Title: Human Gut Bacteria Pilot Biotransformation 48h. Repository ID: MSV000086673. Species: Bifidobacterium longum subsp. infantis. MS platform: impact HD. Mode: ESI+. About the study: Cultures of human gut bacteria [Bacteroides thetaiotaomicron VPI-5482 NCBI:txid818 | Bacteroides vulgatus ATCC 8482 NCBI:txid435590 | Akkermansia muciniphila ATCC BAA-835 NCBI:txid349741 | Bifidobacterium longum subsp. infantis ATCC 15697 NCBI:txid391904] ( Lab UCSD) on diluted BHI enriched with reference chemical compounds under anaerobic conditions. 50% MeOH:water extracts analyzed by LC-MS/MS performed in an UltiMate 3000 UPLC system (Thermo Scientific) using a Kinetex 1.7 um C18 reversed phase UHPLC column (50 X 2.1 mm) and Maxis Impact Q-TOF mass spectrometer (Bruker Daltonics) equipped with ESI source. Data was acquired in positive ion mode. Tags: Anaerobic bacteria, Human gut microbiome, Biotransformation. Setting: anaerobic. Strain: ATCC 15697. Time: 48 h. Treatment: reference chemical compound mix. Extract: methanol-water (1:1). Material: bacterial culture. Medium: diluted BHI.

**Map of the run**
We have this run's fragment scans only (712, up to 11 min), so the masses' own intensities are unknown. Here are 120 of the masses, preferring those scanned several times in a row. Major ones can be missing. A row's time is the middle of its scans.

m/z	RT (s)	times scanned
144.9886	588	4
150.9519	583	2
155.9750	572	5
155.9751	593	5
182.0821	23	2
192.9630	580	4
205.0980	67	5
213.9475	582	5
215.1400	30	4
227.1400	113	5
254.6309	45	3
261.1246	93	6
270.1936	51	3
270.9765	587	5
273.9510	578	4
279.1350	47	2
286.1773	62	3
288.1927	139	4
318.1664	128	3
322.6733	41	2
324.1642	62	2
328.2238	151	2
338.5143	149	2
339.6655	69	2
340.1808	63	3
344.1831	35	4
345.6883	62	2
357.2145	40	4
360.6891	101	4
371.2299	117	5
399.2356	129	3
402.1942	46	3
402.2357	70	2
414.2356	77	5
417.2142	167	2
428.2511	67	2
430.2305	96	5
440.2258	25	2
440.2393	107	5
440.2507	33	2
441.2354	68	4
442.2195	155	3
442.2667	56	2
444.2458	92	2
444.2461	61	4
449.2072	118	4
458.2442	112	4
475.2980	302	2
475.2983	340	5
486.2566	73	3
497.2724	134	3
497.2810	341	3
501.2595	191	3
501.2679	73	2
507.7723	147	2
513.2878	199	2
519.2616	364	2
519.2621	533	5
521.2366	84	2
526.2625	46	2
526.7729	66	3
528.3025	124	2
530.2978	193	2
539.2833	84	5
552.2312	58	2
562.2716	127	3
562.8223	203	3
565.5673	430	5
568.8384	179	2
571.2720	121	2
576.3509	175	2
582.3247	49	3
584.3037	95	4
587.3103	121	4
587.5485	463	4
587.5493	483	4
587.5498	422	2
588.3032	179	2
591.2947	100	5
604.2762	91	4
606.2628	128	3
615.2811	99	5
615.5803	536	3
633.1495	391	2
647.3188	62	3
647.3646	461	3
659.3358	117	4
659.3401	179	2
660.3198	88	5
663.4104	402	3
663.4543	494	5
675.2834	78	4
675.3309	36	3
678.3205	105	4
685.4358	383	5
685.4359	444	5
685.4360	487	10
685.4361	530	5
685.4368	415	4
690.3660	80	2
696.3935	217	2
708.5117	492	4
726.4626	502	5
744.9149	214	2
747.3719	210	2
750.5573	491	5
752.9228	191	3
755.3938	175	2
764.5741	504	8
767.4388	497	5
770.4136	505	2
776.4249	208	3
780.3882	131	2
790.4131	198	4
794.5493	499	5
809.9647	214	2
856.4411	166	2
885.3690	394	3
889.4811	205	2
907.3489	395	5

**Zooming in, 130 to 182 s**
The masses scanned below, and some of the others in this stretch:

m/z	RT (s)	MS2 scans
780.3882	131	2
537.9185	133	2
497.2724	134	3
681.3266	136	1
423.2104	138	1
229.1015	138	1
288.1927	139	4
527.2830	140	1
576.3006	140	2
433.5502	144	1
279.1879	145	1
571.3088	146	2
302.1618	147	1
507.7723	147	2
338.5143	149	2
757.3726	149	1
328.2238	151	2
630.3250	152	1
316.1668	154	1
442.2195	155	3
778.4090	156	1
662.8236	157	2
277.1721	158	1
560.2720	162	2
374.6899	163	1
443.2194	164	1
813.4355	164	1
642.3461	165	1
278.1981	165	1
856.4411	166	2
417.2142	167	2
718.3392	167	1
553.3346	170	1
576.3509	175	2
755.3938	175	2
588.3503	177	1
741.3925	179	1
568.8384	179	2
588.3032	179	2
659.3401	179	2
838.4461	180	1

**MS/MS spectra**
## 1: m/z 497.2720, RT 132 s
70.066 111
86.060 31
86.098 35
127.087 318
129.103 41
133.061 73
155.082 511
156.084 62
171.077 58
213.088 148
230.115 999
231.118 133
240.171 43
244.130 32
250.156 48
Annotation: [M+H]+ of C22H36N6O7; a weak lead is CCC(C)C(NC(=O)C1CCCN1C(=O)CN)C(=O)N1CCCC1C(=O)NC(CC(N)=O)C(=O)O or something close to it. Likely class: Polypeptides.
Annotated peaks:
  250.156: C13H20N3O2+
  230.115: C9H16N3O4+
  213.088: C9H13N2O4+
  171.077: C7H11N2O3+
  155.082: C7H11N2O2+
  133.061: C4H9N2O3+
  129.103: C6H13N2O+
  127.087: C6H11N2O+
  70.066: C4H8N+

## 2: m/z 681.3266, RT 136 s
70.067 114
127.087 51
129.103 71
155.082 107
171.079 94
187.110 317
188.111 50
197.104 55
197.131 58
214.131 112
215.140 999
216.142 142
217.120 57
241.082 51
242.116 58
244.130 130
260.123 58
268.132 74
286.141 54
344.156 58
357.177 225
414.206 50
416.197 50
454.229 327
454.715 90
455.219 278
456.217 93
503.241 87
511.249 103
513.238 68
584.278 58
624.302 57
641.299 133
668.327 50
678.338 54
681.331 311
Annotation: By mass alone: 129.103 C6H13N2O+, 127.087 C6H11N2O+.

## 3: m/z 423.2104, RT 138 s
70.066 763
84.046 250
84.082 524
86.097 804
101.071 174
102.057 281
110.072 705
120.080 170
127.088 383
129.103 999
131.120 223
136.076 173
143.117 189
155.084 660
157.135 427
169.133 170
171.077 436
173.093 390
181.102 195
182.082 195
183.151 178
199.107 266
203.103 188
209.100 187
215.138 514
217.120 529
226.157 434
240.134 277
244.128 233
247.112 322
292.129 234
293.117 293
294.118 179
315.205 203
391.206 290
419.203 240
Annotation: By mass alone: 173.093 C7H13N2O3+, 157.135 C8H17N2O+, 127.088 C6H11N2O+, 110.072 C5H8N3+, 101.071 C4H9N2O+, 86.097 C5H12N+, 70.066 C4H8N+. Commonly read as 110.072 (histidine immonium), 86.097 (leucine or isoleucine immonium), 70.066 (proline immonium), though other structures fit.

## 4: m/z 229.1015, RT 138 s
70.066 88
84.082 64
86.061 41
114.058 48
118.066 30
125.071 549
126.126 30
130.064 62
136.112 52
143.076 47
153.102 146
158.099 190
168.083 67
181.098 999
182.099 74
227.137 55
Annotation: Ion formula probably C10H17N2O2S+. The call may need more than this one scan.
Annotated peaks:
  181.098: C9H13N2O2+
  136.112: C9H14N+
  125.071: C6H9N2O+
  86.061: C4H8NO+
  84.082: C5H10N+
  70.066: C4H8N+
Possible structures for C10H16N2O2S [M+H]+ (probability):
  cyclo(methionylpropyl), CSCCC1NC(=O)C2CCCN2C1=O, p=0.30
  none of these, p=0.70

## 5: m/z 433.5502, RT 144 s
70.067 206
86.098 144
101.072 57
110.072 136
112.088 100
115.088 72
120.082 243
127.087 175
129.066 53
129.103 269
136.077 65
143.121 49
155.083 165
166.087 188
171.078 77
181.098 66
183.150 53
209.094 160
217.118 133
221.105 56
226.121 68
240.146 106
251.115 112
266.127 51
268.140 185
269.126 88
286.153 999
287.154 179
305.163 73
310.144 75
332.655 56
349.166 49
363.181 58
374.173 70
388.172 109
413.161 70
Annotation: By mass alone: 129.103 C6H13N2O+, 129.066 C5H9N2O2+, 127.087 C6H11N2O+, 120.082 C8H10N+, 112.088 C5H10N3+, 110.072 C5H8N3+, 101.072 C4H9N2O+, 86.098 C5H12N+. Commonly read as 120.082 (phenylalanine immonium), though other structures fit.

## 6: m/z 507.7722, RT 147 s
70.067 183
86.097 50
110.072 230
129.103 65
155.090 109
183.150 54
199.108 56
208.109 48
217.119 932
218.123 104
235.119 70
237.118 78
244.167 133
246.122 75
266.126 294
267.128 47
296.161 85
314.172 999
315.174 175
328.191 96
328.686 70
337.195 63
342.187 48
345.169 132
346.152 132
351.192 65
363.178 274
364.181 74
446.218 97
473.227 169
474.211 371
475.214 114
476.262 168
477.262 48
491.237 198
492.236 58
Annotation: By mass alone: 110.072 C5H8N3+, 86.097 C5H12N+. Commonly read as 110.072 (histidine immonium), though other structures fit.

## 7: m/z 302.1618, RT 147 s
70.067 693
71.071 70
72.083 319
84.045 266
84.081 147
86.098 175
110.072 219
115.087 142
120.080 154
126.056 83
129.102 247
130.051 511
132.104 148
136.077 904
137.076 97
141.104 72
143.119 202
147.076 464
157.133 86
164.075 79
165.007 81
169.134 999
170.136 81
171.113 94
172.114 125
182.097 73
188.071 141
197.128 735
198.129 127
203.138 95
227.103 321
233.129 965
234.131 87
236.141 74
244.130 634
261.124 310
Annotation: Formula candidates: C15H20N5O2+, score 0.12. By mass alone: 143.119 C7H15N2O+, 136.077 C8H10NO+, 130.051 C5H8NO3+, 126.056 C6H8NO2+, 115.087 C5H11N2O+, 84.081 C5H10N+, 84.045 C4H6NO+. Commonly read as 136.077 (tyrosine immonium), 84.045 (glutamate or glutamine fragment), though other structures fit.

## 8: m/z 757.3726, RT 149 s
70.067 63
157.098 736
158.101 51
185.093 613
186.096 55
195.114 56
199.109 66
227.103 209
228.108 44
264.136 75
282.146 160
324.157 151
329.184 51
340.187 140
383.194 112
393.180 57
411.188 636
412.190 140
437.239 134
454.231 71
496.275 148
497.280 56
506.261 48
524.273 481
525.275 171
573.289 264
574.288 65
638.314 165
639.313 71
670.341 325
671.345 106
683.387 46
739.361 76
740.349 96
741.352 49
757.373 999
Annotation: Formula candidates: C36H53N8O8S+, score 0.14. Mass differences fit NH3 to 740.349. By mass alone: 157.098 C7H13N2O2+.

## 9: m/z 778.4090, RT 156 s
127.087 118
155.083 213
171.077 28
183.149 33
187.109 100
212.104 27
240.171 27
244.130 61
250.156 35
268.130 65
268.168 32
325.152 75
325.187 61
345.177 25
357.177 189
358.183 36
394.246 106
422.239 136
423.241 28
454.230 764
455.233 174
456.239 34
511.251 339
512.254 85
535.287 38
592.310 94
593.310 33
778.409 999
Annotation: By mass alone: 155.083 C7H11N2O2+, 127.087 C6H11N2O+.

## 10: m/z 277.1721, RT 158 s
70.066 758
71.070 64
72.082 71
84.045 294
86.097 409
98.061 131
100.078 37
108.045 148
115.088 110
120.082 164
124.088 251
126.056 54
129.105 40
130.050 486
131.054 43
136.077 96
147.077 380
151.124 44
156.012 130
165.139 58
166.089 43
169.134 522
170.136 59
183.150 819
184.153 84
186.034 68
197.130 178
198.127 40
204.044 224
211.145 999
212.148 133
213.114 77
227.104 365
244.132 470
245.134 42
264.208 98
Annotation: By mass alone: 169.134 C9H17N2O+, 165.139 C10H17N2+, 120.082 C8H10N+, 86.097 C5H12N+, 72.082 C4H10N+. Commonly read as 120.082 (phenylalanine immonium), 86.097 (leucine or isoleucine immonium), though other structures fit.

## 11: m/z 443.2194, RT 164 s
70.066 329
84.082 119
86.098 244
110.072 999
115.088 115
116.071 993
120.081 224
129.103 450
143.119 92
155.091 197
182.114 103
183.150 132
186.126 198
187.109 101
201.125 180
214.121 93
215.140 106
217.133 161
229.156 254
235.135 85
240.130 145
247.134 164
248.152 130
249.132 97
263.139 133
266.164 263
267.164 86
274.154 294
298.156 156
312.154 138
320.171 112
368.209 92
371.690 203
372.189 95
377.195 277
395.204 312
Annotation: By mass alone: 143.119 C7H15N2O+, 129.103 C6H13N2O+, 116.071 C5H10NO2+, 115.088 C5H11N2O+, 110.072 C5H8N3+, 84.082 C5H10N+, 70.066 C4H8N+. Commonly read as 110.072 (histidine immonium), 70.066 (proline immonium), though other structures fit.

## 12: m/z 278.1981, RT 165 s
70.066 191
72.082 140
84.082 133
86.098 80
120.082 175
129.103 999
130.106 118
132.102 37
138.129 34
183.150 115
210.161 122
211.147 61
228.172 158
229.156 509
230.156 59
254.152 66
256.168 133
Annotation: By mass alone: 129.103 C6H13N2O+, 84.082 C5H10N+.

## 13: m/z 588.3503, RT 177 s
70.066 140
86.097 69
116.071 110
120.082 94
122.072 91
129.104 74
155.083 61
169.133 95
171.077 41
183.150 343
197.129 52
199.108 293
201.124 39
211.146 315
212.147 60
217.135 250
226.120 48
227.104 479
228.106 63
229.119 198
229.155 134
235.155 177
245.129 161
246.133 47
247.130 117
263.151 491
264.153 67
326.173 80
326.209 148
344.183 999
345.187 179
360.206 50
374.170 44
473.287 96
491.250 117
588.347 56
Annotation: C29H46N7O6+; most likely C29H45N7O6 as [M+H]+. No structure assigned.
Annotated peaks:
  491.250: C22H33N7O6+•
  360.206: C18H26N5O3+
  344.183: C15H26N3O6+
  326.209: C16H28N3O4+
  326.173: C15H24N3O5+
  247.130: C10H19N2O5+
  245.129: C14H17N2O2+
  235.155: C11H23O5+
  229.119: C10H17N2O4+
  227.104: C10H15N2O4+
  226.120: C10H16N3O3+
  217.135: C13H17N2O+
  211.146: C11H19N2O2+
  197.129: C10H17N2O2+
  183.150: C10H19N2O+
  171.077: C7H11N2O3+
  155.083: C7H11N2O2+
  129.104: C6H13N2O+
  122.072: C6H8N3+
  120.082: C8H10N+
  116.071: C5H10NO2+
  86.097: C5H12N+
  70.066: C4H8N+

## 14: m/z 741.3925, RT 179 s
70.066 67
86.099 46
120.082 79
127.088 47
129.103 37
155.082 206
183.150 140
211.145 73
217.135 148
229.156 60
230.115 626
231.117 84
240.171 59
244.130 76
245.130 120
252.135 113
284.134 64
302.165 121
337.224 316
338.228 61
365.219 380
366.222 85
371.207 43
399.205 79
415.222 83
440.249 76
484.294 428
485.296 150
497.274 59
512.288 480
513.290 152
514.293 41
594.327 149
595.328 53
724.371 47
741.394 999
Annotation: [M+H]+ of C36H52N8O9; a weak lead is CCC(C)C(NC(=O)C1CCCN1C(=O)CNC(=O)C1CCCN1C(=O)C(N)Cc1ccccc1)C(=O)N1CCCC1C(=O)NC(CC(N)=O)C(=O)O or something close to it.
Annotated peaks:
  741.394: C36H53N8O9+ (precursor)
  724.371: C36H50N7O9+
  594.327: C27H44N7O8+
  497.274: C22H37N6O7+
  302.165: C17H22N2O3+•
  252.135: C12H18N3O3+
  245.130: C14H17N2O2+
  230.115: C9H16N3O4+
  229.156: C11H21N2O3+
  217.135: C13H17N2O+
  211.145: C11H19N2O2+
  183.150: C10H19N2O+
  155.082: C7H11N2O2+
  129.103: C6H13N2O+
  127.088: C6H11N2O+
  120.082: C8H10N+
  70.066: C4H8N+

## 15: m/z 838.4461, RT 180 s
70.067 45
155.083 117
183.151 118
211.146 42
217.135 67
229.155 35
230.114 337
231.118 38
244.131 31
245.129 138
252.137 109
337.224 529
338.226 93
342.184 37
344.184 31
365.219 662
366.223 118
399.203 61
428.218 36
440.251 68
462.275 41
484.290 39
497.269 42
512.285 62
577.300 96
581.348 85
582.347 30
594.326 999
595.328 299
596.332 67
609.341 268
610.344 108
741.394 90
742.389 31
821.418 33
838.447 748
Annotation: [M+H]+ of C41H59N9O10; a weak lead is CCC(C)C(NC(=O)C1CCCN1C(=O)CNC(=O)C1CCCN1C(=O)C(Cc1ccccc1)NC(=O)C1CCCN1)C(=O)N1CCCC1C(=O)NC(CC(N)=O)C(=O)O or something close to it. Likely class: Peptidomimetics.
Annotated peaks:
  838.447: C41H60N9O10+ (precursor)
  512.285: C22H38N7O7+
  399.203: C20H31O8+
  337.224: C16H33O7+
  252.137: C12H18N3O3+
  245.129: C14H17N2O2+
  230.114: C9H16N3O4+
  217.135: C13H17N2O+
  211.146: C11H19N2O2+
  183.151: C10H19N2O+
  155.083: C7H11N2O2+

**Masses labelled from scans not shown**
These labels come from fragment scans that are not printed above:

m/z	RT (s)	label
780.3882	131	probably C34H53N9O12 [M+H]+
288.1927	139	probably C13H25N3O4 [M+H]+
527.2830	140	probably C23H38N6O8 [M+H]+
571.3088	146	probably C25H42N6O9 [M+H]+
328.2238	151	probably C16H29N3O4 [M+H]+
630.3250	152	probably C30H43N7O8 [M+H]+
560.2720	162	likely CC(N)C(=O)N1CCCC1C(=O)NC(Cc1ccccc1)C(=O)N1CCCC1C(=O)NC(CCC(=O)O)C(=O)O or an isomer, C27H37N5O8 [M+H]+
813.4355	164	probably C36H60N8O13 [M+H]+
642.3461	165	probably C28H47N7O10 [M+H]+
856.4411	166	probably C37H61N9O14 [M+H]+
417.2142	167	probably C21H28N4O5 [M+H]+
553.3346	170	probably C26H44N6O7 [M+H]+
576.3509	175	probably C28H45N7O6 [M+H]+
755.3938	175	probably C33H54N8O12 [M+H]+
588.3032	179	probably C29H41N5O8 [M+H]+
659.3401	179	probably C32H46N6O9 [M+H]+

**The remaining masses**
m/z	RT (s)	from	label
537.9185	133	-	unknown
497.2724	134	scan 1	tentatively CCC(C)C(NC(=O)C1CCCN1C(=O)CN)C(=O)N1CCCC1C(=O)NC(CC(N)=O)C(=O)O or an isomer, C22H36N6O7 [M+H]+
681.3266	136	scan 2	unknown
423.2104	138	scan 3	unknown
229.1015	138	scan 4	tentatively C10H17N2O2S+
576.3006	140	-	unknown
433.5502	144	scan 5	unknown
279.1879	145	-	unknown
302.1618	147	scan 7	unknown
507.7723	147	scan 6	unknown
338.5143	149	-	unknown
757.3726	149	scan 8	unknown
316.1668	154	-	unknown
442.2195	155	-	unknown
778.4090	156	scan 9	unknown
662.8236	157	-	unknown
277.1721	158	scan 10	unknown
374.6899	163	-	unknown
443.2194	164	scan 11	unknown
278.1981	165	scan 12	unknown
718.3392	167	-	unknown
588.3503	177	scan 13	probably C29H45N7O6 [M+H]+
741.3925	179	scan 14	tentatively CCC(C)C(NC(=O)C1CCCN1C(=O)CNC(=O)C1CCCN1C(=O)C(N)Cc1ccccc1)C(=O)N1CCCC1C(=O)NC(CC(N)=O)C(=O)O or an isomer, C36H52N8O9 [M+H]+
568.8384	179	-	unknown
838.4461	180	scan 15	tentatively CCC(C)C(NC(=O)C1CCCN1C(=O)CNC(=O)C1CCCN1C(=O)C(Cc1ccccc1)NC(=O)C1CCCN1)C(=O)N1CCCC1C(=O)NC(CC(N)=O)C(=O)O or an isomer, C41H59N9O10 [M+H]+